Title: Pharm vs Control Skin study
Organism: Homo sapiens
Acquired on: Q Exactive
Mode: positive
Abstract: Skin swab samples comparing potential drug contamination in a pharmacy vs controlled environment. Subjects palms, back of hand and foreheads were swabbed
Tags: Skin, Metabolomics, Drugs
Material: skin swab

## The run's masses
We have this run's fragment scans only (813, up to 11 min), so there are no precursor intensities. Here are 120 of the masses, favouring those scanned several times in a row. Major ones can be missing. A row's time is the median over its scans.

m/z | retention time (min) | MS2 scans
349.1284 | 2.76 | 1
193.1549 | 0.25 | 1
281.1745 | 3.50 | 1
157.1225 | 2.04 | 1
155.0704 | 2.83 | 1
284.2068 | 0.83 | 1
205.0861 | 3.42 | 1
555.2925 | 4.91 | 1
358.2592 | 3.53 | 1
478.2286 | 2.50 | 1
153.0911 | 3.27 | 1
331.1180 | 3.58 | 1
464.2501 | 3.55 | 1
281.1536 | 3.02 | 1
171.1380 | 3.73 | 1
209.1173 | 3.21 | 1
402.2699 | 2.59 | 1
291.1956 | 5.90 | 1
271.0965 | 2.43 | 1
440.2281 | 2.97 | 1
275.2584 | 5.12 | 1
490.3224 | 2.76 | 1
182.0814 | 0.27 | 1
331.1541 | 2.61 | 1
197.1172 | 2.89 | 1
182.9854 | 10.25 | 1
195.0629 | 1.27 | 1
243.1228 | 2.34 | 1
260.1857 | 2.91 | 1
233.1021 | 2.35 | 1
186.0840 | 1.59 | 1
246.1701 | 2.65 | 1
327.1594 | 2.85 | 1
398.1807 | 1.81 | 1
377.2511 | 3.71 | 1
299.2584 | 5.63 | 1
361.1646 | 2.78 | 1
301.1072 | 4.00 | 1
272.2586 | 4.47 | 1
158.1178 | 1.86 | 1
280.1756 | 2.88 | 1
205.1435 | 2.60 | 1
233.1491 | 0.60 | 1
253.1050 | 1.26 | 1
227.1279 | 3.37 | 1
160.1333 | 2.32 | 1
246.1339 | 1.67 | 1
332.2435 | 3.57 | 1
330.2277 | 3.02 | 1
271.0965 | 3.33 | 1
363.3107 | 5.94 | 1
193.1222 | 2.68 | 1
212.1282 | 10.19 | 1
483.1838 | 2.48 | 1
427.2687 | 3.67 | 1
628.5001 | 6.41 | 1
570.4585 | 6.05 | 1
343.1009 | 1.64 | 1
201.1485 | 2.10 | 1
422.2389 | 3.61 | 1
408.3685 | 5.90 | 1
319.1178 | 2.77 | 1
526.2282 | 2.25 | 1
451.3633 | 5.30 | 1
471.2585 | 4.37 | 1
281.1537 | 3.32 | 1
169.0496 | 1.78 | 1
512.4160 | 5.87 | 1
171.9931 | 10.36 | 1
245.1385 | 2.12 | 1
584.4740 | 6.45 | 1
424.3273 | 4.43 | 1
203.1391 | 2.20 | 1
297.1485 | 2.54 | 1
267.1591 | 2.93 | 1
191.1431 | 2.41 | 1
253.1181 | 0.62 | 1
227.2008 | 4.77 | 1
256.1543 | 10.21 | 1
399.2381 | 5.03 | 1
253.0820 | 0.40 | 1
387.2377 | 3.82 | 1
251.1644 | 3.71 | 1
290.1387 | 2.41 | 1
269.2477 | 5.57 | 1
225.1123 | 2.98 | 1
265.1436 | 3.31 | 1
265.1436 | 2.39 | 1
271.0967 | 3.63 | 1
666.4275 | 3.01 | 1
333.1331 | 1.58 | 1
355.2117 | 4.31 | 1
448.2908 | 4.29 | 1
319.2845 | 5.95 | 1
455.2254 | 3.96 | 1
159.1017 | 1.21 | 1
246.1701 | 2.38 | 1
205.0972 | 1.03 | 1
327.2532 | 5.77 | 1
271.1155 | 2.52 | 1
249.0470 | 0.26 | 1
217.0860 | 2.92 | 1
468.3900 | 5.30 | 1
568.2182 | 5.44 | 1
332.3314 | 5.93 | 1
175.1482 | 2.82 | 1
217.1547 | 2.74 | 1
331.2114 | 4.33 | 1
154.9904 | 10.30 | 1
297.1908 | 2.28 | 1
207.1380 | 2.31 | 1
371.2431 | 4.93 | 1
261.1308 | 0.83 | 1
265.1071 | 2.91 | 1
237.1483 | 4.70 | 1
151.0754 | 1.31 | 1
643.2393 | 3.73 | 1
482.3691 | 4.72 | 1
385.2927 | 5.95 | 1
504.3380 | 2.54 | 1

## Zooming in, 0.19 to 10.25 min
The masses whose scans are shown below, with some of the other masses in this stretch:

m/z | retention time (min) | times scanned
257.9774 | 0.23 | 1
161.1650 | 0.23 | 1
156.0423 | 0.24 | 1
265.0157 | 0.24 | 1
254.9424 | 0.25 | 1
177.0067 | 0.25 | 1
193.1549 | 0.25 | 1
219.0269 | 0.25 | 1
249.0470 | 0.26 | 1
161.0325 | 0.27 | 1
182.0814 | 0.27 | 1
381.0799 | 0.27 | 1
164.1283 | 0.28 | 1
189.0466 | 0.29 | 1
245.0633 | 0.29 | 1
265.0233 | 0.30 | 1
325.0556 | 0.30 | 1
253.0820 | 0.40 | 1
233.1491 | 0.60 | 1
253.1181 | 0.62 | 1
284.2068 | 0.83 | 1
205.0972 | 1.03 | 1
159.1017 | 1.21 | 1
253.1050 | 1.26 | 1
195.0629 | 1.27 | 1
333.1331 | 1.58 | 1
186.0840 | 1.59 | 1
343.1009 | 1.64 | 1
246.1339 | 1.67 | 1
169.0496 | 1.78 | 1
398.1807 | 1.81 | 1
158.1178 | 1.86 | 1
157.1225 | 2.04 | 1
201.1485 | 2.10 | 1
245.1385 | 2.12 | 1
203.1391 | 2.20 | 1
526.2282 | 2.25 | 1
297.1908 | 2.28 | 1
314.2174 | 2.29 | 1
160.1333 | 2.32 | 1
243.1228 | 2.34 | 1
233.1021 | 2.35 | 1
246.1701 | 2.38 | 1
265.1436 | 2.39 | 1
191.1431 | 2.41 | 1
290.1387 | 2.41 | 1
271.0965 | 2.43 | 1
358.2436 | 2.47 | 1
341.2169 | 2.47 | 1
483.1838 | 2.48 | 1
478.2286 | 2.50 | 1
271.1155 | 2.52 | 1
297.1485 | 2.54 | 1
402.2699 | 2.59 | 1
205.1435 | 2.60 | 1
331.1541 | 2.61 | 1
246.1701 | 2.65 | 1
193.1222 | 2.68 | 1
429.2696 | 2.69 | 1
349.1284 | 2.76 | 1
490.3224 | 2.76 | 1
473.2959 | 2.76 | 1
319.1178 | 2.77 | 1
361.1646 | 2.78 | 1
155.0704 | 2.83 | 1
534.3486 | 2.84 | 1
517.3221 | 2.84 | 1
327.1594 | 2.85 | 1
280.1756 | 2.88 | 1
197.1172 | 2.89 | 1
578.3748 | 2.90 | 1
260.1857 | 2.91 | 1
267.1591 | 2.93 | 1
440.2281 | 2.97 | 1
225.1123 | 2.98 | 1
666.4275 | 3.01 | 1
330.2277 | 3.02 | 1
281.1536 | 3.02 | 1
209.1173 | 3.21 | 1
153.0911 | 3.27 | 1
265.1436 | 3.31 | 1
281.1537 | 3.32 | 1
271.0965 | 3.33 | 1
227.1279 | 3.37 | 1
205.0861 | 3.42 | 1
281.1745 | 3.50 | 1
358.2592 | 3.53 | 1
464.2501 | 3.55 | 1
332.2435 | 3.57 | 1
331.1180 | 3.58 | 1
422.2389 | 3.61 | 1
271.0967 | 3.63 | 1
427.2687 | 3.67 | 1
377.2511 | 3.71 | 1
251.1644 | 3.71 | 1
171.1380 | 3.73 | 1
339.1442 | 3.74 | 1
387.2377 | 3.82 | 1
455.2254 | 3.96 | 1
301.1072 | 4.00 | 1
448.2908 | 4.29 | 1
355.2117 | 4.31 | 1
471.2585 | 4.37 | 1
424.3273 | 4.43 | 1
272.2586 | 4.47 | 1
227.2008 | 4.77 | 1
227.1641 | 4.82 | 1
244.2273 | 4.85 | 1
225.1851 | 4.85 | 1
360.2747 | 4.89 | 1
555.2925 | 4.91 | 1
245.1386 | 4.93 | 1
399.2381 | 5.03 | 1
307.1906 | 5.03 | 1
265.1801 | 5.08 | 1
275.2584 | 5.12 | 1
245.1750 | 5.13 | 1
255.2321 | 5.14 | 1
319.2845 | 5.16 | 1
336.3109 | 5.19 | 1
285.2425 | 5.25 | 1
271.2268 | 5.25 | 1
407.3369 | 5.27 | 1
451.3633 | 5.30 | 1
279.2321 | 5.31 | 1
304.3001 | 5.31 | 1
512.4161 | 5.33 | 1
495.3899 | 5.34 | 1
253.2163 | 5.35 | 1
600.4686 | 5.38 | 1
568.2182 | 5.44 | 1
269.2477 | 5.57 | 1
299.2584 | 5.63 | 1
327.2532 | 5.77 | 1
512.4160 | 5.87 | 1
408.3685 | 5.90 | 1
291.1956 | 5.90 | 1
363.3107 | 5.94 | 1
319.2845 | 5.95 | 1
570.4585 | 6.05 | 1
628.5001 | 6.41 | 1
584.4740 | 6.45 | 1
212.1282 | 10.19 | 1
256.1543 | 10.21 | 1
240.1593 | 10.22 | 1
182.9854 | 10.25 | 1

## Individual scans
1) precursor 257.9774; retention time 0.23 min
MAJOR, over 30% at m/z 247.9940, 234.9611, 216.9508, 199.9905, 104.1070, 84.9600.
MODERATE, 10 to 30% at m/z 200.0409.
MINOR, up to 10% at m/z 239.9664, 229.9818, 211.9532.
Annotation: Likely inorganic or metal-containing ion.

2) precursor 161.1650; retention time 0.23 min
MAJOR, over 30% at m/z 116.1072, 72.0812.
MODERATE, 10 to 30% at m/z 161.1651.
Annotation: Tentatively 2-[2-(dimethylamino)ethoxy]-N,N-dimethylethanamine, CN(C)CCOCCN(C)C (C8H20N2O, [M+H]+). Class: Organonitrogen compounds.
Peak assignments:
- 72.0812 = C4H10N+ (C4H11NO lost)
- 116.1072 = C6H14NO+ (C2H7N lost)
- 161.1651 = C8H21N2O+ precursor
Candidates for C8H20N2O [M+H]+, with the chance of each:
- 67% 2-[2-(dimethylamino)ethoxy]-N,N-dimethylethanamine, CN(C)CCOCCN(C)C
- 33% none of these

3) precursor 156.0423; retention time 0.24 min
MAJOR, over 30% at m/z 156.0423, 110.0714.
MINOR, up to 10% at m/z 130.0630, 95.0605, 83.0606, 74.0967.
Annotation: Formula: undetermined. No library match.

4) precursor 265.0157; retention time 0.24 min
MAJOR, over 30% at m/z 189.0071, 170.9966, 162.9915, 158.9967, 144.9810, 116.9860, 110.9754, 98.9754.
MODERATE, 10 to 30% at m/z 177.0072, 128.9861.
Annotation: Probably not a sample metabolite as such: calcium adduct ion, CaC12H10O3Na+.

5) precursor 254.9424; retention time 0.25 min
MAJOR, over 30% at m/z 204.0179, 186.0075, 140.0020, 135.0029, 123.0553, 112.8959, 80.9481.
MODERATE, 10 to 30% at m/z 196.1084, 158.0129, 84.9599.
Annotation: Formula: undetermined. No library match.

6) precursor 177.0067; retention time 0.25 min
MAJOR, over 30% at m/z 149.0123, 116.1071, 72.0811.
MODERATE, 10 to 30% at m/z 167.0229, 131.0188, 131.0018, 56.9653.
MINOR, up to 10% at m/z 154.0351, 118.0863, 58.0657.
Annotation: Likely metal adduct ion.

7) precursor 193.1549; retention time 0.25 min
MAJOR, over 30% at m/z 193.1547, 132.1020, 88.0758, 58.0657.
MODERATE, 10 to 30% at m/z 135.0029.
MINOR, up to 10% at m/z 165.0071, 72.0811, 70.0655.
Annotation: Likely formula C8H20N2O3 ([M+H]+, ion C8H21N2O3+).
Peak assignments:
- 58.0657 = C3H8N+
- 70.0655 = C4H8N+
- 72.0811 = C4H10N+
- 88.0758 = C4H10NO+
- 132.1020 = C6H14NO2+ (C2H7NO lost)
- 193.1547 = C8H21N2O3+ precursor

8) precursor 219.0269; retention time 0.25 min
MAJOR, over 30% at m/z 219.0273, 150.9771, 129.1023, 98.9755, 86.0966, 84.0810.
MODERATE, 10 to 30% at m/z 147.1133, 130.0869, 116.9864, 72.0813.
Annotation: Formula: undetermined. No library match.

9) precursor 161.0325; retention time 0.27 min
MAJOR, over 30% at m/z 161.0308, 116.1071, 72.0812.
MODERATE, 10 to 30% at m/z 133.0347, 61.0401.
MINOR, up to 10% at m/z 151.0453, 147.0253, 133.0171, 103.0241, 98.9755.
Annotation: Formula: undetermined. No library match.

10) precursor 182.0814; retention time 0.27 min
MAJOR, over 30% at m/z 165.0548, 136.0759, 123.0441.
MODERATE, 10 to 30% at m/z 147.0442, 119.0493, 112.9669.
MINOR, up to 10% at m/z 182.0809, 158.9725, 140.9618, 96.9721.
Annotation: [M+H]+ of C9H11NO3. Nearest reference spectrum Tyrosine, NC(Cc1ccc(O)cc1)C(=O)O; the fit is partial, so an isomer is as likely. Belongs to Organic acids and derivatives / Carboxylic acids and derivatives.
Peak assignments:
- 119.0493 = C8H7O+ (CH5NO2 lost)
- 123.0441 = C7H7O2+ (C2H5NO lost)
- 136.0759 = C8H10NO+ (CH2O2 lost)
- 147.0442 = C9H7O2+ (H2O + NH3 lost)
- 165.0548 = C9H9O3+ (NH3 lost)
- 182.0809 = C9H12NO3+ precursor

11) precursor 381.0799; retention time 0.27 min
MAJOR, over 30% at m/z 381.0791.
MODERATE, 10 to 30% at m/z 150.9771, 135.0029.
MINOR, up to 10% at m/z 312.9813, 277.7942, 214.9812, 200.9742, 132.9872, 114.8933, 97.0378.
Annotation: Likely inorganic or metal-containing ion.

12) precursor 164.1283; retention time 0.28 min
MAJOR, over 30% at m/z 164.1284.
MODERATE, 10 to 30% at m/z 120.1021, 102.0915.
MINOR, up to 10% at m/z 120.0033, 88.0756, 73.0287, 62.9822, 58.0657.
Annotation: [M]+ of C7H18NO3, probably tris(2-hydroxyethyl)-methylazanium, C[N+](CCO)(CCO)CCO. Class: Organonitrogen compounds.
Peak assignments:
- 58.0657 = C3H8N+
- 88.0756 = C4H10NO+ (C3H8O2 lost)
- 102.0915 = C5H12NO+ (C2H6O2 lost)
- 120.1021 = C5H14NO2+ (C2H4O lost)
- 164.1284 = C7H18NO3+ precursor
Candidates for C7H18NO3 [M]+, with the chance of each:
- 73% tris(2-hydroxyethyl)-methylazanium, C[N+](CCO)(CCO)CCO
- 27% none of these

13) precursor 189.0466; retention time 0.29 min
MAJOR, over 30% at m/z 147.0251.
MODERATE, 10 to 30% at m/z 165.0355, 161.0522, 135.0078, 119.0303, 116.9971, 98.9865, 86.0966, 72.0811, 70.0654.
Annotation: Neutral losses: CO to 161.0522. Formula: undetermined. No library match.

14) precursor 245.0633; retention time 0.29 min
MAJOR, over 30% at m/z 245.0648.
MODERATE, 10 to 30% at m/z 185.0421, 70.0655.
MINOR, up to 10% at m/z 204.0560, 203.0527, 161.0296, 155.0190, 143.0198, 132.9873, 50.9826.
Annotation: Neutral losses: C2H2O to 203.0527, C2H4O2 to 185.0421. Small ions: 70.0655 C4H8N+. Commonly read as 70.0655 (proline immonium), though other structures fit. Formula: undetermined. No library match.

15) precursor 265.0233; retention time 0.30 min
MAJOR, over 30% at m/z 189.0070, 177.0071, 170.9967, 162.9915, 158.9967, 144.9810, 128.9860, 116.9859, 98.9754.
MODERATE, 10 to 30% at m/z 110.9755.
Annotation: Probably not a sample metabolite as such: calcium adduct ion, CaC7H13O8+.

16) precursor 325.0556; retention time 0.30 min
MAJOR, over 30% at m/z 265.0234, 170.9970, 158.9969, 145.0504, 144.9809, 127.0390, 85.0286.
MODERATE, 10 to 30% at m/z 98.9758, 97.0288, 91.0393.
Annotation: Small ions: 127.0390 C6H7O3+, 97.0288 C5H5O2+, 91.0393 C3H7O3+, 85.0286 C4H5O2+. Formula: undetermined. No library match.

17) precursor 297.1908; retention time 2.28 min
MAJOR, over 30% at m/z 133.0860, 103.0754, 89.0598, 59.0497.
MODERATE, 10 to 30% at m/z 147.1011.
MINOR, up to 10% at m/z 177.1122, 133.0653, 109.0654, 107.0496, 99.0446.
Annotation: Tentatively hexaethylene glycol monomethyl ether, COCCOCCOCCOCCOCCOCCO (C13H28O7, [M+H]+). Class: Organooxygen compounds.
Peak assignments:
- 59.0497 = C3H7O+
- 89.0598 = C4H9O2+
- 99.0446 = C5H7O2+
- 103.0754 = C5H11O2+
- 107.0496 = C7H7O+
- 109.0654 = C7H9O+
- 133.0653 = C9H9O+
- 133.0860 = C6H13O3+
- 147.1011 = C7H15O3+
- 177.1122 = C8H17O4+
Candidates for C13H28O7 [M+H]+, with the chance of each:
- 69% hexaethylene glycol monomethyl ether, COCCOCCOCCOCCOCCOCCO
- 31% none of these

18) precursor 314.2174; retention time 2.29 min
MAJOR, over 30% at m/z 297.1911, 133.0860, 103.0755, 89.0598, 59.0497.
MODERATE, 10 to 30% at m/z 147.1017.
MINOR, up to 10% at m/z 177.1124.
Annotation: Comes out with scan 17, and together they fit one molecule, C13H28O7, as [M+H]+ there and [M+NH4]+ here. [M+NH4]+ of C13H28O7, probably hexaethylene glycol monomethyl ether, COCCOCCOCCOCCOCCOCCO.
Peak assignments:
- 59.0497 = C3H7O+
- 89.0598 = C4H9O2+
- 103.0755 = C5H11O2+
- 133.0860 = C6H13O3+
- 147.1017 = C7H15O3+
- 297.1911 = C13H29O7+ (NH3 lost)
Candidates for C13H28O7 [M+NH4]+, with the chance of each:
- 78% hexaethylene glycol monomethyl ether, COCCOCCOCCOCCOCCOCCO
- 22% none of these

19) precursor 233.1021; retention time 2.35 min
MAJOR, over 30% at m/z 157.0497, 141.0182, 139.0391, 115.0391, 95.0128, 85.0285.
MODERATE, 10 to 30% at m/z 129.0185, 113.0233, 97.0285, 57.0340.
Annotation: Tentatively 2-[(1S)-1,2-dihydroxyethyl]-3,4-diethoxy-2H-furan-5-one, CCOC1=C(OCC)C(C(O)CO)OC1=O (C10H16O6, [M+H]+).
Peak assignments:
- 57.0340 = C3H5O+
- 85.0285 = C4H5O2+
- 95.0128 = C5H3O2+
- 97.0285 = C5H5O2+
- 113.0233 = C5H5O3+
- 115.0391 = C5H7O3+
- 129.0185 = C5H5O4+
- 139.0391 = C7H7O3+
- 157.0497 = C7H9O4+ (C3H8O2 lost)
Candidates for C10H16O6 [M+H]+, with the chance of each:
- 65% 2-[(1S)-1,2-dihydroxyethyl]-3,4-diethoxy-2H-furan-5-one, CCOC1=C(OCC)C(C(O)CO)OC1=O
- 35% none of these

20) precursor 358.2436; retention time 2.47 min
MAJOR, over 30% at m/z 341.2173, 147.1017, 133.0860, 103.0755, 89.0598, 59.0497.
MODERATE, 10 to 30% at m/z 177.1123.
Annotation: [M+NH4]+ of C15H32O8, probably COCCOCCOCCOCCOCCOCCOCCO. Class: Organooxygen compounds.
Peak assignments:
- 59.0497 = C3H7O+
- 89.0598 = C4H9O2+
- 103.0755 = C5H11O2+
- 133.0860 = C6H13O3+
- 147.1017 = C7H15O3+
- 177.1123 = C8H17O4+
- 341.2173 = C15H33O8+ (NH3 lost)
Candidates for C15H32O8 [M+NH4]+, with the chance of each:
- 79% COCCOCCOCCOCCOCCOCCOCCO
- 21% none of these

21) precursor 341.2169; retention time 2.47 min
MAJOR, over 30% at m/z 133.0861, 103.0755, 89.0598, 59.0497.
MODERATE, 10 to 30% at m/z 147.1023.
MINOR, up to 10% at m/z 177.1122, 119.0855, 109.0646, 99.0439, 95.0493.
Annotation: Elutes with scan 20, and together they fit one molecule, C15H32O8, as [M+NH4]+ there and [M+H]+ here. Tentatively COCCOCCOCCOCCOCCOCCOCCO (C15H32O8, [M+H]+). Class: Organooxygen compounds.
Peak assignments:
- 59.0497 = C3H7O+
- 89.0598 = C4H9O2+
- 95.0493 = C6H7O+
- 99.0439 = C5H7O2+
- 103.0755 = C5H11O2+
- 109.0646 = C7H9O+
- 119.0855 = C9H11+
- 133.0861 = C6H13O3+
- 147.1023 = C7H15O3+
- 177.1122 = C8H17O4+
Candidates for C15H32O8 [M+H]+, with the chance of each:
- 63% COCCOCCOCCOCCOCCOCCOCCO
- 37% none of these

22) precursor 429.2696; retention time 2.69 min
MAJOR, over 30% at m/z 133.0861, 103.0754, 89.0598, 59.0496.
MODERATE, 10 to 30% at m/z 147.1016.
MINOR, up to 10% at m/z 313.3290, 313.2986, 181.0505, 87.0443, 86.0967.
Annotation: [M+H]+ of C19H40O10, probably nonaethylene glycol monomethyl ether, COCCOCCOCCOCCOCCOCCOCCOCCOCCO. Class: Organooxygen compounds.
Peak assignments:
- 59.0496 = C3H7O+
- 87.0443 = C4H7O2+
- 89.0598 = C4H9O2+
- 103.0754 = C5H11O2+
- 133.0861 = C6H13O3+
- 147.1016 = C7H15O3+
- 181.0505 = C9H9O4+
Candidates for C19H40O10 [M+H]+, with the chance of each:
- 71% nonaethylene glycol monomethyl ether, COCCOCCOCCOCCOCCOCCOCCOCCOCCO
- 29% none of these

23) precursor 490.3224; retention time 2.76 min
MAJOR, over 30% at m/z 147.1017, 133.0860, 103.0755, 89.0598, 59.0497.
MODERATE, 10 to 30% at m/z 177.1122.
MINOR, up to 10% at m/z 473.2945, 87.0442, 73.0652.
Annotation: [M+NH4]+ of C21H44O11, probably COCCOCCOCCOCCOCCOCCOCCOCCOCCOCCO. Class: Organooxygen compounds.
Peak assignments:
- 59.0497 = C3H7O+
- 87.0442 = C4H7O2+
- 89.0598 = C4H9O2+
- 103.0755 = C5H11O2+
- 133.0860 = C6H13O3+
- 147.1017 = C7H15O3+
- 177.1122 = C8H17O4+
Candidates for C21H44O11 [M+NH4]+, with the chance of each:
- 73% COCCOCCOCCOCCOCCOCCOCCOCCOCCOCCO
- 27% none of these

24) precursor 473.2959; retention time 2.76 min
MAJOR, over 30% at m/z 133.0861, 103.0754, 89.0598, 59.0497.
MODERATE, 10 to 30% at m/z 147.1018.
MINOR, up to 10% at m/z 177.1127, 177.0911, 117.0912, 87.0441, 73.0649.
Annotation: Appears at about the same time as scan 23, and together they fit one molecule, C21H44O11, as [M+NH4]+ there and [M+H]+ here. Tentatively COCCOCCOCCOCCOCCOCCOCCOCCOCCOCCO (C21H44O11, [M+H]+).
Peak assignments:
- 59.0497 = C3H7O+
- 87.0441 = C4H7O2+
- 89.0598 = C4H9O2+
- 103.0754 = C5H11O2+
- 133.0861 = C6H13O3+
- 147.1018 = C7H15O3+
- 177.1127 = C8H17O4+
Candidates for C21H44O11 [M+H]+, with the chance of each:
- 53% COCCOCCOCCOCCOCCOCCOCCOCCOCCOCCO
- 47% none of these

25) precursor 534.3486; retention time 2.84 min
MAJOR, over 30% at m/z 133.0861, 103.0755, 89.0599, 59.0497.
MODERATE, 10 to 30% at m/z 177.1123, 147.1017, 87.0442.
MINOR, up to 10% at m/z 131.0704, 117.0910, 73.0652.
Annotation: [M+NH4]+ of C23H48O12, probably COCCOCCOCCOCCOCCOCCOCCOCCOCCOCCOCCO. Class: Organooxygen compounds.
Peak assignments:
- 59.0497 = C3H7O+
- 87.0442 = C4H7O2+
- 89.0599 = C4H9O2+
- 103.0755 = C5H11O2+
- 133.0861 = C6H13O3+
- 147.1017 = C7H15O3+
- 177.1123 = C8H17O4+
Candidates for C23H48O12 [M+NH4]+, with the chance of each:
- 72% COCCOCCOCCOCCOCCOCCOCCOCCOCCOCCOCCO
- 28% none of these

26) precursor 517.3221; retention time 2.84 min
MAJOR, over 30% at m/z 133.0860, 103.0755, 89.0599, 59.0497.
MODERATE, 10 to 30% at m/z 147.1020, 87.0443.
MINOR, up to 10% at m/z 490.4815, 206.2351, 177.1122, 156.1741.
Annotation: Comes out with scan 25, and the two masses fit one molecule, C23H48O12, as [M+NH4]+ there and [M+H]+ here. Tentatively COCCOCCOCCOCCOCCOCCOCCOCCOCCOCCOCCO (C23H48O12, [M+H]+). Class: Organooxygen compounds.
Peak assignments:
- 59.0497 = C3H7O+
- 87.0443 = C4H7O2+
- 89.0599 = C4H9O2+
- 103.0755 = C5H11O2+
- 133.0860 = C6H13O3+
- 147.1020 = C7H15O3+
- 177.1122 = C8H17O4+
Candidates for C23H48O12 [M+H]+, with the chance of each:
- 64% COCCOCCOCCOCCOCCOCCOCCOCCOCCOCCOCCO
- 36% none of these

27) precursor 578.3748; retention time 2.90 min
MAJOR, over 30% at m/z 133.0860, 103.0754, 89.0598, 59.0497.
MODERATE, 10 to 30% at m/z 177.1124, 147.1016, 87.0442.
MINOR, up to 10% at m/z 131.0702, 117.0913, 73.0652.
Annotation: [M+NH4]+ of C25H52O13, probably COCCOCCOCCOCCOCCOCCOCCOCCOCCOCCOCCOCCO.
Peak assignments:
- 59.0497 = C3H7O+
- 73.0652 = C4H9O+
- 87.0442 = C4H7O2+
- 89.0598 = C4H9O2+
- 103.0754 = C5H11O2+
- 117.0913 = C6H13O2+
- 133.0860 = C6H13O3+
- 147.1016 = C7H15O3+
- 177.1124 = C8H17O4+
Candidates for C25H52O13 [M+NH4]+, with the chance of each:
- 73% COCCOCCOCCOCCOCCOCCOCCOCCOCCOCCOCCOCCO
- 27% none of these

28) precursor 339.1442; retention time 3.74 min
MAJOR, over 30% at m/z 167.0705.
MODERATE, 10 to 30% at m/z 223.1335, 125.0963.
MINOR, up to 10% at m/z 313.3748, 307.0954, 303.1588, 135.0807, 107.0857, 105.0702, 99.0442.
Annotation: Ranked ion formulas (unconfirmed): C17H23O7+ 0.77. Top candidate: [M+H]+ of C17H22O7. Assuming C17H23O7+: fragment formulas: 223.1335 C13H19O3+, 167.0705 C9H11O3+, 135.0807 C9H11O+, 125.0963 C8H13O+, 107.0857 C8H11+, 105.0702 C8H9+, 99.0442 C5H7O2+. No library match.

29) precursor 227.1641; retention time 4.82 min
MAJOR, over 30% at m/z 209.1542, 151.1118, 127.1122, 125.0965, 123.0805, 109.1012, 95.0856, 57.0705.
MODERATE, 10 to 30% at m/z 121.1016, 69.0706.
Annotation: Likely formula C13H22O3 ([M+H]+, ion C13H23O3+).
Peak assignments:
- 57.0705 = C4H9+
- 69.0706 = C5H9+
- 95.0856 = C7H11+
- 109.1012 = C8H13+
- 121.1016 = C9H13+
- 123.0805 = C8H11O+
- 125.0965 = C8H13O+
- 127.1122 = C8H15O+
- 151.1118 = C10H15O+ (C3H8O2 lost)
- 209.1542 = C13H21O2+ (H2O lost)

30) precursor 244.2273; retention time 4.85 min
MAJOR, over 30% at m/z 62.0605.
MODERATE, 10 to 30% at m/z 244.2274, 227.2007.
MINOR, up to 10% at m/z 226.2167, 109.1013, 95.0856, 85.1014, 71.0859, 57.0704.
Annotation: C14H29NO2, seen as [M+H]+. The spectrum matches N-lauroylethanolamine, CCCCCCCCCCCC(=O)NCCO (MSI level 2). Chain isomers are possible.
Peak assignments:
- 57.0704 = C4H9+
- 62.0605 = C2H8NO+
- 71.0859 = C5H11+
- 95.0856 = C7H11+
- 109.1013 = C8H13+
- 226.2167 = C14H28NO+ (H2O lost)
- 227.2007 = C14H27O2+ (NH3 lost)
- 244.2274 = C14H30NO2+ precursor

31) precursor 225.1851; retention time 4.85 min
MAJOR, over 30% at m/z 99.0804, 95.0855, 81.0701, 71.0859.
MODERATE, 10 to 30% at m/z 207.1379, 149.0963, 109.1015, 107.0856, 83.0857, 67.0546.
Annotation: Ion formula C14H25O2+; adduct and structure open.
Peak assignments:
- 67.0546 = C5H7+
- 71.0859 = C5H11+
- 81.0701 = C6H9+
- 83.0857 = C6H11+
- 95.0855 = C7H11+
- 99.0804 = C6H11O+
- 107.0856 = C8H11+
- 109.1015 = C8H13+

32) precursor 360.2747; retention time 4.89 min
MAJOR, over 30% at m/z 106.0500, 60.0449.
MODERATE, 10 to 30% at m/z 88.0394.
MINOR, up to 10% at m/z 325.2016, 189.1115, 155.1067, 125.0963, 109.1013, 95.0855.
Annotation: Likely formula C19H37NO5 ([M+H]+, ion C19H38NO5+). Class: Carboxylic acids and derivatives.
Peak assignments:
- 60.0449 = C2H6NO+
- 88.0394 = C3H6NO2+
- 95.0855 = C7H11+
- 106.0500 = C3H8NO3+
- 109.1013 = C8H13+
- 125.0963 = C8H13O+
- 155.1067 = C9H15O2+
Candidates for C19H37NO5 [M+H]+, with the chance of each:
- 10% O=C(CCCCCCCCCCCCCCCO)NC(CO)C(=O)O (in silico)
- 4% 3-hydroxyhexadecanoyl serine, CCCCCCCCCCCCCC(O)CC(=O)NC(CO)C(=O)O (in silico)
- 86% none of these

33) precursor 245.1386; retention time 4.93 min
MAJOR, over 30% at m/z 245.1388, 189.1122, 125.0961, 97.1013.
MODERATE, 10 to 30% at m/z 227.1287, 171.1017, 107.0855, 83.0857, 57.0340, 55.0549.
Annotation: Ion formula C12H21O5+; adduct and structure open.
Peak assignments:
- 55.0549 = C4H7+
- 57.0340 = C3H5O+
- 83.0857 = C6H11+
- 97.1013 = C7H13+
- 107.0855 = C8H11+
- 125.0961 = C8H13O+
- 171.1017 = C9H15O3+ (C3H6O2 lost)
- 189.1122 = C9H17O4+ (C3H4O lost)
- 227.1287 = C12H19O4+ (H2O lost)
- 245.1388 = C12H21O5+ precursor

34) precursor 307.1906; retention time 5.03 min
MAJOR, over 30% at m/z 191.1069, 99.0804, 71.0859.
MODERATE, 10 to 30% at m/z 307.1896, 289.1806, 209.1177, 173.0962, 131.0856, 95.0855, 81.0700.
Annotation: Ion formula C18H27O4+; adduct and structure open.
Peak assignments:
- 71.0859 = C5H11+
- 81.0700 = C6H9+
- 95.0855 = C7H11+
- 99.0804 = C6H11O+
- 131.0856 = C10H11+
- 173.0962 = C12H13O+
- 191.1069 = C12H15O2+
- 209.1177 = C12H17O3+ (C6H10O lost)
- 289.1806 = C18H25O3+ (H2O lost)
- 307.1896 = C18H27O4+ precursor

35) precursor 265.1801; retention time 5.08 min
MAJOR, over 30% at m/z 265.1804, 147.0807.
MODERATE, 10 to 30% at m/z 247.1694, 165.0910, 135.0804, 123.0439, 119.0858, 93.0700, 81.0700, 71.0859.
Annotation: Ion formula C16H25O3+; adduct and structure open.
Peak assignments:
- 71.0859 = C5H11+
- 81.0700 = C6H9+
- 93.0700 = C7H9+
- 119.0858 = C9H11+
- 123.0439 = C7H7O2+
- 135.0804 = C9H11O+
- 147.0807 = C10H11O+
- 165.0910 = C10H13O2+
- 247.1694 = C16H23O2+ (H2O lost)
- 265.1804 = C16H25O3+ precursor

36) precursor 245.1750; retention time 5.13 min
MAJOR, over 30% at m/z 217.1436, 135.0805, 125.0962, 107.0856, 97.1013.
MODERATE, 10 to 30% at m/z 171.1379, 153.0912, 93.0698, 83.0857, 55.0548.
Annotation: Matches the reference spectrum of Diethyl azelate. Formula C13H24O4, ion [M+H]+, structure CCOC(=O)CCCCCCCC(=O)OCC.
Peak assignments:
- 83.0857 = C6H11+
- 93.0698 = C7H9+
- 97.1013 = C7H13+
- 107.0856 = C8H11+
- 125.0962 = C8H13O+
- 171.1379 = C10H19O2+ (C3H6O2 lost)
- 217.1436 = C11H21O4+ (C2H4 lost)

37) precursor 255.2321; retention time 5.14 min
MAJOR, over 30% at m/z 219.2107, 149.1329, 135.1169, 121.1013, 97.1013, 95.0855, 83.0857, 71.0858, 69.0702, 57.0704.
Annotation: Ion formula C16H31O2+; adduct and structure open. Class: Fatty Acyls.
Peak assignments:
- 57.0704 = C4H9+
- 69.0702 = C5H9+
- 71.0858 = C5H11+
- 83.0857 = C6H11+
- 95.0855 = C7H11+
- 97.1013 = C7H13+
- 121.1013 = C9H13+
- 135.1169 = C10H15+
- 219.2107 = C16H27+ (2 H2O lost)

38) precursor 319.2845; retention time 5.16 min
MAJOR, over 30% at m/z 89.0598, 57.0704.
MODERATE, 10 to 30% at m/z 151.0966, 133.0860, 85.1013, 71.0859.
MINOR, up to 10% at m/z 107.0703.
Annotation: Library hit: Triethylene Glycol Monododecyl Ether; C18H38O4; [M+H]+; CCCCCCCCCCCCOCCOCCOCCO. The spectrum does not place double bonds or branches.
Peak assignments:
- 57.0704 = C4H9+
- 71.0859 = C5H11+
- 85.1013 = C6H13+
- 107.0703 = C4H11O3+
- 151.0966 = C6H15O4+

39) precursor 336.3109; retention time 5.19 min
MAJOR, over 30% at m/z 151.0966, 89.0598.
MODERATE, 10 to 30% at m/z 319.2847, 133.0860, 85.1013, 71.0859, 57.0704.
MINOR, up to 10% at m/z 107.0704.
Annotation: Appears at about the same time as scan 38, and the two masses fit one molecule, C18H38O4, as [M+H]+ there and [M+NH4]+ here. [M+NH4]+ of C18H38O4: Triethylene Glycol Monododecyl Ether, CCCCCCCCCCCCOCCOCCOCCO, or an isomer much like it. Class: Organooxygen compounds.
Peak assignments:
- 57.0704 = C4H9+
- 71.0859 = C5H11+
- 85.1013 = C6H13+
- 107.0704 = C4H11O3+
- 151.0966 = C6H15O4+
- 319.2847 = C18H39O4+ (NH3 lost)
Candidates for C18H38O4 [M+NH4]+, with the chance of each:
- 36% Triethylene Glycol Monododecyl Ether, CCCCCCCCCCCCOCCOCCOCCO
- 6% 2-[2-[2-(10-methylundecoxy)ethoxy]ethoxy]ethanol, CC(C)CCCCCCCCCOCCOCCOCCO
- 5% 2-[2-[2-(3-methylundecoxy)ethoxy]ethoxy]ethanol, CCCCCCCCC(C)CCOCCOCCOCCO
- 4% 2-[2-[2-(9-methylundecoxy)ethoxy]ethoxy]ethanol, CCC(C)CCCCCCCCOCCOCCOCCO
- 3% 2-[2-[2-(5-methylundecoxy)ethoxy]ethoxy]ethanol, CCCCCCC(C)CCCCOCCOCCOCCO
- 46% none of these

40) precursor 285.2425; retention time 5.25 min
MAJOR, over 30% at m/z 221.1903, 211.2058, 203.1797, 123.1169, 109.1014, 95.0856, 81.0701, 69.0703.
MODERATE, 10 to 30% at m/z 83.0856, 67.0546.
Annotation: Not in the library, but it fragments like FA 18:1 offset by +1.9793 = +O -CH2. Formula C17H32O3, [M+H]+. The formula is firmer than the structure.
Peak assignments:
- 67.0546 = C5H7+
- 69.0703 = C5H9+
- 81.0701 = C6H9+
- 83.0856 = C6H11+
- 95.0856 = C7H11+
- 109.1014 = C8H13+
- 123.1169 = C9H15+
- 221.1903 = C15H25O+

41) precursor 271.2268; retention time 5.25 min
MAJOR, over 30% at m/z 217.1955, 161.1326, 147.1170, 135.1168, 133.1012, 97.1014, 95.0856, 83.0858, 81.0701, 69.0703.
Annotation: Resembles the [M+H]+ spectrum of 16-hydroxypalmitic acid (O=C(O)CCCCCCCCCCCCCCCO, m/z 273.2424); the precursor differs by -H2. So [M+H]+ of C16H30O3. Suggests two fewer hydrogens (one more ring or double bond). The scaffold is a hypothesis.
Peak assignments:
- 69.0703 = C5H9+
- 81.0701 = C6H9+
- 83.0858 = C6H11+
- 95.0856 = C7H11+
- 97.1014 = C7H13+
- 133.1012 = C10H13+
- 135.1168 = C10H15+
- 147.1170 = C11H15+
- 217.1955 = C16H25+ (3 H2O lost)

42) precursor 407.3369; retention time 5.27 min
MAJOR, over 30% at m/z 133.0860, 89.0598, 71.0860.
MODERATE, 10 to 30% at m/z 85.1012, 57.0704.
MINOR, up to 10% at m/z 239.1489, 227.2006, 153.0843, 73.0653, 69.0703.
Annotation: Level 3: C22H46O6 | [M+H]+ | Laureth-5 or isomer | CCCCCCCCCCCCOCCOCCOCCOCCOCCO Chain isomers are possible. Compound class: Organic oxygen compounds / Organooxygen compounds.
Peak assignments:
- 57.0704 = C4H9+
- 69.0703 = C5H9+
- 71.0860 = C5H11+
- 73.0653 = C4H9O+
- 85.1012 = C6H13+
- 239.1489 = C10H23O6+

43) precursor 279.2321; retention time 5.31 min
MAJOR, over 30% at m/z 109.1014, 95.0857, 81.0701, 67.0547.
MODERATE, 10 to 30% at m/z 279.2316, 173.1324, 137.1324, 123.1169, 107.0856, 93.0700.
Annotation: Ion formula C18H31O2+; adduct and structure open. Class: Fatty Acyls.
Peak assignments:
- 67.0547 = C5H7+
- 81.0701 = C6H9+
- 93.0700 = C7H9+
- 95.0857 = C7H11+
- 107.0856 = C8H11+
- 109.1014 = C8H13+
- 123.1169 = C9H15+
- 137.1324 = C10H17+
- 279.2316 = C18H31O2+ precursor

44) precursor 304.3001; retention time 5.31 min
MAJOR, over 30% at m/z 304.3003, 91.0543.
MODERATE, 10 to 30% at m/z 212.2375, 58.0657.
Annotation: [M]+ of C21H38N: Benzododecinium, CCCCCCCCCCCC[N+](C)(C)Cc1ccccc1, or an isomer much like it. Class: Benzene and substituted derivatives.
Peak assignments:
- 58.0657 = C3H8N+
- 91.0543 = C7H7+
- 212.2375 = C14H30N+ (C7H8 lost)
- 304.3003 = C21H38N+ precursor

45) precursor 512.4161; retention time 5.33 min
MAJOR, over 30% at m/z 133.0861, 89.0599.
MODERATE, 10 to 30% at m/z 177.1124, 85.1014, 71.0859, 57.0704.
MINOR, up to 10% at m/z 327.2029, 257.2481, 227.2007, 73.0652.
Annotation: [M+NH4]+ of C26H54O8; a weak lead is Dodecylheptaglycol, CCCCCCCCCCCCOCCOCCOCCOCCOCCOCCOCCO or something close to it. Class: Organooxygen compounds.
Peak assignments:
- 57.0704 = C4H9+
- 71.0859 = C5H11+
- 73.0652 = C4H9O+
- 85.1014 = C6H13+
- 89.0599 = C4H9O2+
- 133.0861 = C6H13O3+
- 177.1124 = C8H17O4+
- 227.2007 = C14H27O2+
- 257.2481 = C16H33O2+

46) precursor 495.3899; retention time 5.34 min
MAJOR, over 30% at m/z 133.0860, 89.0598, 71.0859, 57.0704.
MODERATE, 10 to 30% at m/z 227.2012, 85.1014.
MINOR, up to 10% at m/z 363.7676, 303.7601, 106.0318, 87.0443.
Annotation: Appears at about the same time as scan 45, and the two masses fit one molecule, C26H54O8, as [M+NH4]+ there and [M+H]+ here. So this ion is probably C26H55O8+.
Peak assignments:
- 57.0704 = C4H9+
- 71.0859 = C5H11+
- 85.1014 = C6H13+
- 87.0443 = C4H7O2+
- 89.0598 = C4H9O2+
- 133.0860 = C6H13O3+
- 227.2012 = C14H27O2+
Candidates for C26H54O8 [M+H]+, with the chance of each:
- 50% Dodecylheptaglycol, CCCCCCCCCCCCOCCOCCOCCOCCOCCOCCOCCO
- 50% none of these

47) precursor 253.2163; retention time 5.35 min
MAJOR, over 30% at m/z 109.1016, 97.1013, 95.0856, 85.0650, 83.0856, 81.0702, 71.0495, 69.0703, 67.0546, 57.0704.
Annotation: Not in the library, but it fragments like FA 18:1 offset by -30.0470 = -C2H6. Likely C16H28O2, observed as [M+H]+. The link is tentative.
Peak assignments:
- 57.0704 = C4H9+
- 67.0546 = C5H7+
- 69.0703 = C5H9+
- 71.0495 = C4H7O+
- 81.0702 = C6H9+
- 83.0856 = C6H11+
- 85.0650 = C5H9O+
- 95.0856 = C7H11+
- 97.1013 = C7H13+
- 109.1016 = C8H13+

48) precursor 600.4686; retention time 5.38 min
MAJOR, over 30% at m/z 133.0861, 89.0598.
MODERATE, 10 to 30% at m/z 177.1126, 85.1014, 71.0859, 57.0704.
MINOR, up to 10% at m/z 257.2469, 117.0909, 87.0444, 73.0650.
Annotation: Neutral formula C30H62O10 ([M+NH4]+); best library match Polidocanol, SMILES CCCCCCCCCCCCOCCOCCOCCOCCOCCOCCOCCOCCOCCO. The spectrum does not place double bonds or branches. Belongs to Organooxygen compounds.
Peak assignments:
- 57.0704 = C4H9+
- 71.0859 = C5H11+
- 73.0650 = C4H9O+
- 85.1014 = C6H13+
- 87.0444 = C4H7O2+
- 89.0598 = C4H9O2+
- 117.0909 = C6H13O2+
- 133.0861 = C6H13O3+
- 177.1126 = C8H17O4+
- 257.2469 = C16H33O2+

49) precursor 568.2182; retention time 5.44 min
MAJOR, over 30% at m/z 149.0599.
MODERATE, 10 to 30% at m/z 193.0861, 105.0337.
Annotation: Likely formula C30H30O10 ([M+NH4]+, ion C30H34NO10+).
Peak assignments:
- 105.0337 = C7H5O+
- 149.0599 = C9H9O2+
- 193.0861 = C11H13O3+
Candidates for C30H30O10 [M+NH4]+, with the chance of each:
- 19% O=C(OCCOCCOC(=O)c1ccccc1C(=O)OCCOCCOC(=O)c1ccccc1)c1ccccc1 (in silico)
- 81% none of these

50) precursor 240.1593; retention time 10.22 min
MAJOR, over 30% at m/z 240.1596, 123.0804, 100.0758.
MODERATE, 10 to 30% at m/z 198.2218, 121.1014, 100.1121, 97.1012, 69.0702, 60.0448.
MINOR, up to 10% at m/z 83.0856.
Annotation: Tentative composition C13H22NO3+.
Peak assignments:
- 60.0448 = C2H6NO+
- 69.0702 = C5H9+
- 83.0856 = C6H11+
- 97.1012 = C7H13+
- 100.0758 = C5H10NO+
- 100.1121 = C6H14N+
- 121.1014 = C9H13+
- 123.0804 = C8H11O+
- 240.1596 = C13H22NO3+ precursor

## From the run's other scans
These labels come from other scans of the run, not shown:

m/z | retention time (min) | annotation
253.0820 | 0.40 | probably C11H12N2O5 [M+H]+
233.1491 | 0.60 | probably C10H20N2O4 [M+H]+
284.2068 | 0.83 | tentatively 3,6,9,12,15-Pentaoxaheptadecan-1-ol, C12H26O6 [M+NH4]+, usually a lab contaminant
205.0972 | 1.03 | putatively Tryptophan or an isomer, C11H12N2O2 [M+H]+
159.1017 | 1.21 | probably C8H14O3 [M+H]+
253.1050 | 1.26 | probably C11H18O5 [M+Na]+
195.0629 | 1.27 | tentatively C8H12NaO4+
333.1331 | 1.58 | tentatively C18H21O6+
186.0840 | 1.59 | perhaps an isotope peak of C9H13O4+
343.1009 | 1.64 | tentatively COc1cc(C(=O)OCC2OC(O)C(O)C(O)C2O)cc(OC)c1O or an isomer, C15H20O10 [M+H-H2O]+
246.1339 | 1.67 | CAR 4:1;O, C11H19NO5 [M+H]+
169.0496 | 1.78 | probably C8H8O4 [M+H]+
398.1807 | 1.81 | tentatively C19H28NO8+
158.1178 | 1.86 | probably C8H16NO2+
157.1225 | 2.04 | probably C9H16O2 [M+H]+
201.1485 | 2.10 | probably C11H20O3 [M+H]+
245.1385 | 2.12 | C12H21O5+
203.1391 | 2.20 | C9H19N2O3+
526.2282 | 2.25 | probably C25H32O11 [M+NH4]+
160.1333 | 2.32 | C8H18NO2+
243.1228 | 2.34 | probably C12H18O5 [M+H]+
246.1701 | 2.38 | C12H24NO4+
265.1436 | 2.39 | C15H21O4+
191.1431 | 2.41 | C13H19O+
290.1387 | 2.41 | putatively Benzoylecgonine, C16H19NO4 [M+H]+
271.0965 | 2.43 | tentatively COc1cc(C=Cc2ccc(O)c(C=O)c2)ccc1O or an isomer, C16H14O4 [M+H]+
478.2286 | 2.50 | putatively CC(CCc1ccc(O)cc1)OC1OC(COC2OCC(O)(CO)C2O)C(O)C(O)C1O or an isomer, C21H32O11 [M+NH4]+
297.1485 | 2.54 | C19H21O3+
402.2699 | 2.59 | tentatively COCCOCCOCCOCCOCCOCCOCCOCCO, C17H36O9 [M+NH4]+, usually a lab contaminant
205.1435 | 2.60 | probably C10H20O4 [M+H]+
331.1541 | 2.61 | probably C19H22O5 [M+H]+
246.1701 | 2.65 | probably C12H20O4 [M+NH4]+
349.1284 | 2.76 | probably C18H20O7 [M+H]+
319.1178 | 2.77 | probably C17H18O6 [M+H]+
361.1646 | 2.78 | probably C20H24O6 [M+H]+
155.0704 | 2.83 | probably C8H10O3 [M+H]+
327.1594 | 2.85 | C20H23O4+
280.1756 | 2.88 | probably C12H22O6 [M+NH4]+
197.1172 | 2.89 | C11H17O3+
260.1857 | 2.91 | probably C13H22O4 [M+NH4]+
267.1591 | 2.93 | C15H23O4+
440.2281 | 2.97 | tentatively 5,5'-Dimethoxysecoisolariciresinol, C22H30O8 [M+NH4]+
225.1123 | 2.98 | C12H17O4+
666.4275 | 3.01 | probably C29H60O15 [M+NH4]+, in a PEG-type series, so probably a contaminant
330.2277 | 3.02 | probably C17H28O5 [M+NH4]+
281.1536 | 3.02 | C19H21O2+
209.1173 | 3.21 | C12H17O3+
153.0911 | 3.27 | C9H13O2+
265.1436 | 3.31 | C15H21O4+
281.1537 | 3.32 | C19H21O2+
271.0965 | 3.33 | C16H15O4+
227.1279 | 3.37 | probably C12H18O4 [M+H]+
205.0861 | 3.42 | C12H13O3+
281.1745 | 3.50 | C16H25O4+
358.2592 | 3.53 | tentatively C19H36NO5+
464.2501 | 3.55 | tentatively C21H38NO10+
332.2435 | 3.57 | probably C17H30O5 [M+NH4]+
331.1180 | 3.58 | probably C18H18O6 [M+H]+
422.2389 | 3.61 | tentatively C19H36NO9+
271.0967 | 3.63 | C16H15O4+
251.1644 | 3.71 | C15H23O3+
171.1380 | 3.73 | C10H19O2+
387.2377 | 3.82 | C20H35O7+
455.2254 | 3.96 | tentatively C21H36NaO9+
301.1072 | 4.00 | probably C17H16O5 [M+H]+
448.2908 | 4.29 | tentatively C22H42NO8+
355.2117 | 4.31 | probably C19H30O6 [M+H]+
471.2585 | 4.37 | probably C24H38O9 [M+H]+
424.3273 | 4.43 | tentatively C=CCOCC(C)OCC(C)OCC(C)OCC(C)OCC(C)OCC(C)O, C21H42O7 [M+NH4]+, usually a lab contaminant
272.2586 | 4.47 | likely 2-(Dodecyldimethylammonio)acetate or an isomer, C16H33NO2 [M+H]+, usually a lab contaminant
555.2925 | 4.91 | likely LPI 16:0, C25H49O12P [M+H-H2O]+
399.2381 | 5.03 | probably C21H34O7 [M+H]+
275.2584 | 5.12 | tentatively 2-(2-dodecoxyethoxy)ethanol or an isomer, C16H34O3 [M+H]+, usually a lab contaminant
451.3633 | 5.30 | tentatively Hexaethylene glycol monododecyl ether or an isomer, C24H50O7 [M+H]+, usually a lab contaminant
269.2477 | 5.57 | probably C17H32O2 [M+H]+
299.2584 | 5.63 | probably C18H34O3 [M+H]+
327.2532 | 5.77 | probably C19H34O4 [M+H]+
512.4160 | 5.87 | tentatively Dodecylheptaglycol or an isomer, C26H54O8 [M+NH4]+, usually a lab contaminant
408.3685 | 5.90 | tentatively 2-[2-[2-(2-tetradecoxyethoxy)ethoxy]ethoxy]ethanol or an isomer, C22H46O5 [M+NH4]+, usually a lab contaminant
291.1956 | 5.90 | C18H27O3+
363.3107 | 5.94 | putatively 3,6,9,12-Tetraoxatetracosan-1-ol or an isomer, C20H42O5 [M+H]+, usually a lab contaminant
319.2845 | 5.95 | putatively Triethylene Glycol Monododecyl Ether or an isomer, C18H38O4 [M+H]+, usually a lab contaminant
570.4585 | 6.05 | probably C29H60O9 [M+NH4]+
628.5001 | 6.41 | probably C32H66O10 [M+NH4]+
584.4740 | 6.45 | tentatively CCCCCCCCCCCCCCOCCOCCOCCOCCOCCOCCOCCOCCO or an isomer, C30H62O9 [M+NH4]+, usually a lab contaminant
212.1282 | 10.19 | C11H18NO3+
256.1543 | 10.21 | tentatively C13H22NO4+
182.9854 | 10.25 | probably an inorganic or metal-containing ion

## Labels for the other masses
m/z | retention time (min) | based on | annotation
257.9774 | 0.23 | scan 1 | probably an inorganic or metal-containing ion
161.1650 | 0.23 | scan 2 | tentatively 2-[2-(dimethylamino)ethoxy]-N,N-dimethylethanamine, C8H20N2O [M+H]+, usually a lab contaminant
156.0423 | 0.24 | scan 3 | unknown
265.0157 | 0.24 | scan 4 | probably a calcium adduct ion
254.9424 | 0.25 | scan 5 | unknown
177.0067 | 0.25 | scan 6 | probably a metal adduct ion
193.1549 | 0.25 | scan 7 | probably C8H20N2O3 [M+H]+
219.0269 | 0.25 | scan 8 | unknown
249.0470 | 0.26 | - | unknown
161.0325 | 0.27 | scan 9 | unknown
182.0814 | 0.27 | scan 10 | tentatively Tyrosine or an isomer, C9H11NO3 [M+H]+
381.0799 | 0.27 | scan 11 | probably an inorganic or metal-containing ion
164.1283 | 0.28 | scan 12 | likely tris(2-hydroxyethyl)-methylazanium, C7H18NO3 [M]+, usually a lab contaminant
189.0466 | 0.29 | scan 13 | unknown
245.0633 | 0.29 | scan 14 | unknown
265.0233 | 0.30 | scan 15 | probably a calcium adduct ion
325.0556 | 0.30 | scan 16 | unknown
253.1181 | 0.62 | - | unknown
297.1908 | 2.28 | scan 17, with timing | probably [M+H]+ of the molecule that gives 314.2174 (likely hexaethylene glycol monomethyl ether), usually a lab contaminant
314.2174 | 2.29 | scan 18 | likely hexaethylene glycol monomethyl ether, C13H28O7 [M+NH4]+, usually a lab contaminant
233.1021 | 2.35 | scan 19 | tentatively 2-[(1S)-1,2-dihydroxyethyl]-3,4-diethoxy-2H-furan-5-one, C10H16O6 [M+H]+
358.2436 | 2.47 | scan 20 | likely COCCOCCOCCOCCOCCOCCOCCO, C15H32O8 [M+NH4]+, usually a lab contaminant
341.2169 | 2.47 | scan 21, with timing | probably [M+H]+ of the molecule that gives 358.2436 (likely COCCOCCOCCOCCOCCOCCOCCO), usually a lab contaminant
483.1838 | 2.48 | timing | probably [M+Na]+ of the molecule that gives 478.2286 (C21H32O11)
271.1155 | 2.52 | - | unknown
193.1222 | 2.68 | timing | probably [M+H-2H2O]+ of the molecule that gives 246.1701 (C12H20O4)
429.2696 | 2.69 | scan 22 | likely nonaethylene glycol monomethyl ether, C19H40O10 [M+H]+, usually a lab contaminant
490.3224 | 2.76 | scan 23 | likely COCCOCCOCCOCCOCCOCCOCCOCCOCCOCCO, C21H44O11 [M+NH4]+, usually a lab contaminant
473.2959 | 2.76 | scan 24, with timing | probably [M+H]+ of the molecule that gives 490.3224 (likely COCCOCCOCCOCCOCCOCCOCCOCCOCCOCCO), usually a lab contaminant
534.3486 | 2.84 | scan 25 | likely COCCOCCOCCOCCOCCOCCOCCOCCOCCOCCOCCO, C23H48O12 [M+NH4]+, usually a lab contaminant
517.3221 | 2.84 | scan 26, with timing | probably [M+H]+ of the molecule that gives 534.3486 (likely COCCOCCOCCOCCOCCOCCOCCOCCOCCOCCOCCO), usually a lab contaminant
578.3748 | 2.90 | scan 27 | likely COCCOCCOCCOCCOCCOCCOCCOCCOCCOCCOCCOCCO, C25H52O13 [M+NH4]+, usually a lab contaminant
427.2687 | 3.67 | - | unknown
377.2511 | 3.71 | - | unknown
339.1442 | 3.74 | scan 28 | unknown
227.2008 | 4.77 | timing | probably [M+H-NH3]+ of the molecule that gives 244.2273 (putatively N-lauroylethanolamine or an isomer)
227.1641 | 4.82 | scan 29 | probably C13H22O3 [M+H]+
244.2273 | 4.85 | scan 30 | putatively N-lauroylethanolamine or an isomer, C14H29NO2 [M+H]+
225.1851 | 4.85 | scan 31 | C14H25O2+
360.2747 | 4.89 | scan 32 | probably C19H37NO5 [M+H]+
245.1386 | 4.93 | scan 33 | C12H21O5+
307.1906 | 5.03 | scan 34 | C18H27O4+
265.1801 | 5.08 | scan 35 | C16H25O3+
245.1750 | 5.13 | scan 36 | putatively Diethyl azelate, C13H24O4 [M+H]+, usually a lab contaminant
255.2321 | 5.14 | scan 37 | C16H31O2+
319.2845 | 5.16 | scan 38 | putatively Triethylene Glycol Monododecyl Ether or an isomer, C18H38O4 [M+H]+, usually a lab contaminant
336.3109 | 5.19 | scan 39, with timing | probably [M+NH4]+ of the molecule that gives 319.2845 (putatively Triethylene Glycol Monododecyl Ether or an isomer), usually a lab contaminant
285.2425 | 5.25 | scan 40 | probably C17H32O3 [M+H]+
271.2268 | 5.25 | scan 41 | probably C16H30O3 [M+H]+
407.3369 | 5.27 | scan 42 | tentatively Laureth-5 or an isomer, C22H46O6 [M+H]+, usually a lab contaminant
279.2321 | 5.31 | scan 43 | C18H31O2+
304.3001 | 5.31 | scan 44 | Benzododecinium or an isomer, C21H38N [M]+, usually a lab contaminant
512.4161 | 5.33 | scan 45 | tentatively Dodecylheptaglycol or an isomer, C26H54O8 [M+NH4]+, usually a lab contaminant
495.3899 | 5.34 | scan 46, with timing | probably [M+H]+ of the molecule that gives 512.4161 (tentatively Dodecylheptaglycol or an isomer), usually a lab contaminant
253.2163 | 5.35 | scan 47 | probably C16H28O2 [M+H]+
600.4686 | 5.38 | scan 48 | putatively Polidocanol or an isomer, C30H62O10 [M+NH4]+, usually a lab contaminant
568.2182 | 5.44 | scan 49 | probably C30H30O10 [M+NH4]+
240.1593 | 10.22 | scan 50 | tentatively C13H22NO3+

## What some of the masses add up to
- At 2.29 min, 2 masses probably come from one molecule, likely hexaethylene glycol monomethyl ether (C13H28O7), usually a lab contaminant: 314.2174 [M+NH4]+ and 297.1908 [M+H]+.
- At 2.47 min, 2 masses probably come from one molecule, likely COCCOCCOCCOCCOCCOCCOCCO (C15H32O8), usually a lab contaminant: 358.2436 [M+NH4]+ and 341.2169 [M+H]+.
- At 2.50 min, 2 masses probably come from one molecule, putatively CC(CCc1ccc(O)cc1)OC1OC(COC2OCC(O)(CO)C2O)C(O)C(O)C1O or an isomer (C21H32O11): 478.2286 [M+NH4]+ and 483.1838 [M+Na]+.
- At 2.65 min, 2 masses probably come from one molecule, C12H20O4: 246.1701 [M+NH4]+ and 193.1222 [M+H-2H2O]+.
- At 2.76 min, 2 masses probably come from one molecule, likely COCCOCCOCCOCCOCCOCCOCCOCCOCCOCCO (C21H44O11), usually a lab contaminant: 490.3224 [M+NH4]+ and 473.2959 [M+H]+.
- At 2.84 min, 2 masses probably come from one molecule, likely COCCOCCOCCOCCOCCOCCOCCOCCOCCOCCOCCO (C23H48O12), usually a lab contaminant: 534.3486 [M+NH4]+ and 517.3221 [M+H]+.
- At 4.85 min, 2 masses probably come from one molecule, putatively N-lauroylethanolamine or an isomer (C14H29NO2): 244.2273 [M+H]+ and 227.2008 [M+H-NH3]+.
- At 5.16 min, 2 masses probably come from one molecule, putatively Triethylene Glycol Monododecyl Ether or an isomer (C18H38O4), usually a lab contaminant: 319.2845 [M+H]+ and 336.3109 [M+NH4]+.
- At 5.33 min, 2 masses probably come from one molecule, tentatively Dodecylheptaglycol or an isomer (C26H54O8), usually a lab contaminant: 512.4161 [M+NH4]+ and 495.3899 [M+H]+.